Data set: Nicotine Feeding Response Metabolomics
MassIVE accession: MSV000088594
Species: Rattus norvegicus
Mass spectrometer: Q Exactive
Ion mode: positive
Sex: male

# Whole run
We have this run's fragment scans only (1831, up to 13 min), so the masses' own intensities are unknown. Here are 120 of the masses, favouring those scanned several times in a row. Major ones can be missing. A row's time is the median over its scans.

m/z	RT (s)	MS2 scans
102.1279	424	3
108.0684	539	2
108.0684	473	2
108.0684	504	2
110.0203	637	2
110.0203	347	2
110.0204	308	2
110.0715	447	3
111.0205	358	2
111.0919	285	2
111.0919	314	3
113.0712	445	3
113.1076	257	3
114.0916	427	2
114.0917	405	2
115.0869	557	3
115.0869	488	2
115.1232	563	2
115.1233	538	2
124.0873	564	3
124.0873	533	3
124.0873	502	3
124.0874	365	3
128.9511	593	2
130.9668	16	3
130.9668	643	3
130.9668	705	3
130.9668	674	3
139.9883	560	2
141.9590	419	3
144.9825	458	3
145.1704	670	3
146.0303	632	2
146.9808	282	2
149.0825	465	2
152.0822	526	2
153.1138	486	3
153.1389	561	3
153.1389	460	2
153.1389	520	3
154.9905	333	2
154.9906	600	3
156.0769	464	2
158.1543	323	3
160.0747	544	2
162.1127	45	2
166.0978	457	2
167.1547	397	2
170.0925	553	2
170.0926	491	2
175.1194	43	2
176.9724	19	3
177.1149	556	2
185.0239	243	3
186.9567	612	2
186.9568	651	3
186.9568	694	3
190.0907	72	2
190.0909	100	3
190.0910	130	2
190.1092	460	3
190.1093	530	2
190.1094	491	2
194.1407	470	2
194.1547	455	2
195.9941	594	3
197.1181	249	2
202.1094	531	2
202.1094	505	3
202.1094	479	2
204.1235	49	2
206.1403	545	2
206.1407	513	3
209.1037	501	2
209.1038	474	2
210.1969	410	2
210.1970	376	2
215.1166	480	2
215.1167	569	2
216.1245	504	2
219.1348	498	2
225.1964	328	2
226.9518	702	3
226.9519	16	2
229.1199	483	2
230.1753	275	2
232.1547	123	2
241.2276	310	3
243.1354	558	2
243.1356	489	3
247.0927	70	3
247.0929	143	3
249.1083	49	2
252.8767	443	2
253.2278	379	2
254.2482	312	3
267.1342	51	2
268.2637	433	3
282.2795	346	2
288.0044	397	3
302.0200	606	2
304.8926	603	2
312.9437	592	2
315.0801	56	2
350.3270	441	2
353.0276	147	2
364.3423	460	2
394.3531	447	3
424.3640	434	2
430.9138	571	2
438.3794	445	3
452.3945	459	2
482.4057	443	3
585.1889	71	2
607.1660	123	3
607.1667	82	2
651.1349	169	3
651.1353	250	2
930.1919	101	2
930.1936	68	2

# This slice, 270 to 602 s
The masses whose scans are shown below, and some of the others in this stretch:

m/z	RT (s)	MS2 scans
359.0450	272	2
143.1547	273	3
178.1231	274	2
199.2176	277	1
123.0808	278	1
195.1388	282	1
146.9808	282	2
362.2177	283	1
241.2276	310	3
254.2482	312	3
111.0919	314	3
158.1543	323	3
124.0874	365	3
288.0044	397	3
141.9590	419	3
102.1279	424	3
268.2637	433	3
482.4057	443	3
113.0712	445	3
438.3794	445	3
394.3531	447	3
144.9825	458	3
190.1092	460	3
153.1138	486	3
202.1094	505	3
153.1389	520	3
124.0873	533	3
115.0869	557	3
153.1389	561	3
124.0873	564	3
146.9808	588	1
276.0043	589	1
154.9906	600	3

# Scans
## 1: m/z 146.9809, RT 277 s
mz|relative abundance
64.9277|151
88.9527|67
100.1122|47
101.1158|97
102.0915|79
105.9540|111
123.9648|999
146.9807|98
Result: Reads as inorganic or metal-containing ion. Estimated probability 0.80.

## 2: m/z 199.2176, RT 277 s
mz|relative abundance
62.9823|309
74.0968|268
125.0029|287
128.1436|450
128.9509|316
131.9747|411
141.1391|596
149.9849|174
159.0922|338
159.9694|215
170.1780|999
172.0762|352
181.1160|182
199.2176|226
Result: Best ion formula, uncertain: C12H27N2+. A better scan would help confirm this. Some main peaks are unassigned, so the spectrum may be mixed.

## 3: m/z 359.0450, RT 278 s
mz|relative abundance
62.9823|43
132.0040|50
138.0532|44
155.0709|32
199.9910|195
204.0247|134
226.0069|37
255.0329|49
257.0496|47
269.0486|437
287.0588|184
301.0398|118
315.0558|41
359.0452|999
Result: Small ions: 155.0709 C8H11O3+. No formula scored well. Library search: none.

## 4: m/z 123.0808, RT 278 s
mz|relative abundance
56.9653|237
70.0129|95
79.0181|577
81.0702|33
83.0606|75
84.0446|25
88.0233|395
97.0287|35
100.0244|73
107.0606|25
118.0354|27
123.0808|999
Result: C8H11O+; most likely C8H10O as [M+H]+. No structure assigned.

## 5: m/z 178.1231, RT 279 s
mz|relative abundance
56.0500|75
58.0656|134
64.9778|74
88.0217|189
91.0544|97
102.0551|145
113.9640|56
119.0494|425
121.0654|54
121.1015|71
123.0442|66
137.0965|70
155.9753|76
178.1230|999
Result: C11H16NO+; most likely C11H15NO as [M+H]+. No structure assigned. A better scan would help confirm this. Estimated probability 0.87.
Annotated peaks: m/z 56.0500 C3H6N+ loss of C8H10O | m/z 58.0656 C3H8N+ loss of C8H8O | m/z 91.0544 C7H7+ loss of C4H9NO | m/z 119.0494 C8H7O+ loss of C3H9N | m/z 121.0654 C8H9O+ loss of C3H7N | m/z 121.1015 C9H13+ loss of C2H3NO | m/z 137.0965 C9H13O+ loss of C2H3N | m/z 178.1230 precursor

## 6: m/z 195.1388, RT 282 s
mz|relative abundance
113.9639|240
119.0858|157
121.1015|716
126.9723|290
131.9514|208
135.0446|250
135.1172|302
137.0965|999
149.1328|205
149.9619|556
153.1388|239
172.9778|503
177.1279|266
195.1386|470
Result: C12H19O2+; most likely C12H18O2 as [M+H]+. No structure assigned.

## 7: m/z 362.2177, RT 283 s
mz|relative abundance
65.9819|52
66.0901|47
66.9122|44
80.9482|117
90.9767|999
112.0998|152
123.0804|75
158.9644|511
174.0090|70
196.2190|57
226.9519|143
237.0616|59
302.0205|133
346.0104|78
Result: Best ion formula, uncertain: C17H32NO7+. A better scan would help confirm this. Some main peaks are unassigned, so the spectrum may be mixed.

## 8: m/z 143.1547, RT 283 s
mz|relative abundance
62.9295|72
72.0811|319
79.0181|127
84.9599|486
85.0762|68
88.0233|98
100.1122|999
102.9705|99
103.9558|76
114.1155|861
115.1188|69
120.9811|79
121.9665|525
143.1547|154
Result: C8H19N2+; most likely C8H18N2 as [M+H]+. No structure assigned. Estimated probability 0.74.
Annotated peaks: m/z 72.0811 C4H10N+ loss of C4H9N | m/z 85.0762 C4H9N2+ loss of C4H10 | m/z 100.1122 C6H14N+ loss of C2H5N | m/z 143.1547 precursor

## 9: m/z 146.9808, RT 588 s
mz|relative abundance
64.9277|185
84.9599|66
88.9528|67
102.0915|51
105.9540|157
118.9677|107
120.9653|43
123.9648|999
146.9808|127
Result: Reads as inorganic or metal-containing ion. Estimated probability 0.80.

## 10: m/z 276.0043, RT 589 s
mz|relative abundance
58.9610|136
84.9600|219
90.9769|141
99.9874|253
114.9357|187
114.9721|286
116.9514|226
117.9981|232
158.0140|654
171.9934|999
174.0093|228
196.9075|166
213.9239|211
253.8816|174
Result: Reads as inorganic or metal-containing ion. Estimated probability 0.80.

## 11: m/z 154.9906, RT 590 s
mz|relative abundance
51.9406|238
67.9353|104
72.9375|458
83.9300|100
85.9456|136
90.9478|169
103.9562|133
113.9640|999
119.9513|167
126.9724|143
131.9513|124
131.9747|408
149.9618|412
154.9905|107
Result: Reads as inorganic or metal-containing ion. Estimated probability 0.80.

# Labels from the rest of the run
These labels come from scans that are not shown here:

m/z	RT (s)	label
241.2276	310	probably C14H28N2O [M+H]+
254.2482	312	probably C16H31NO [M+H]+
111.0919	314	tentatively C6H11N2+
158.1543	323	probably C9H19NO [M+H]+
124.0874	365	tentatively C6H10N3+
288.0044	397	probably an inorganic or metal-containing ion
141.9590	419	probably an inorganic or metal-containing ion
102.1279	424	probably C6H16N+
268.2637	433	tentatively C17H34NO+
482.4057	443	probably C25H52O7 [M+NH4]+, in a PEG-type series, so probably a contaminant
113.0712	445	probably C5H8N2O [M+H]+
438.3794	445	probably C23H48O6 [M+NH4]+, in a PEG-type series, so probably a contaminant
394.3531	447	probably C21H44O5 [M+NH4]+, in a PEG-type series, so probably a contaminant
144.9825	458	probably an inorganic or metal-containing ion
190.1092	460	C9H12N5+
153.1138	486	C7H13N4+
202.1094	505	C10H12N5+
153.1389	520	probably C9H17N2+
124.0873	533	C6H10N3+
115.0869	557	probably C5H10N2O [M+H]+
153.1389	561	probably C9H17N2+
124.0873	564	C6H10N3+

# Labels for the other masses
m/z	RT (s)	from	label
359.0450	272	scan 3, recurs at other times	no label (perhaps background, or a peak's tail)
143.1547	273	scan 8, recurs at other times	probably C8H18N2 [M+H]+ (perhaps background, or a peak's tail)
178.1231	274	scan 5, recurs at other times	probably C11H15NO [M+H]+ (perhaps background, or a peak's tail)
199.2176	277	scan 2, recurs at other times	tentatively C12H27N2+ (the spectrum may be mixed) (perhaps background, or a peak's tail)
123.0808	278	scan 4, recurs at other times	probably C8H10O [M+H]+ (perhaps background, or a peak's tail)
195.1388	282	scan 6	probably C12H18O2 [M+H]+
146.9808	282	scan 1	probably an inorganic or metal-containing ion
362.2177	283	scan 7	tentatively C17H32NO7+ (the spectrum may be mixed)
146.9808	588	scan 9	probably an inorganic or metal-containing ion
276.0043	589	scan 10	probably an inorganic or metal-containing ion
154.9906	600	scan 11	probably an inorganic or metal-containing ion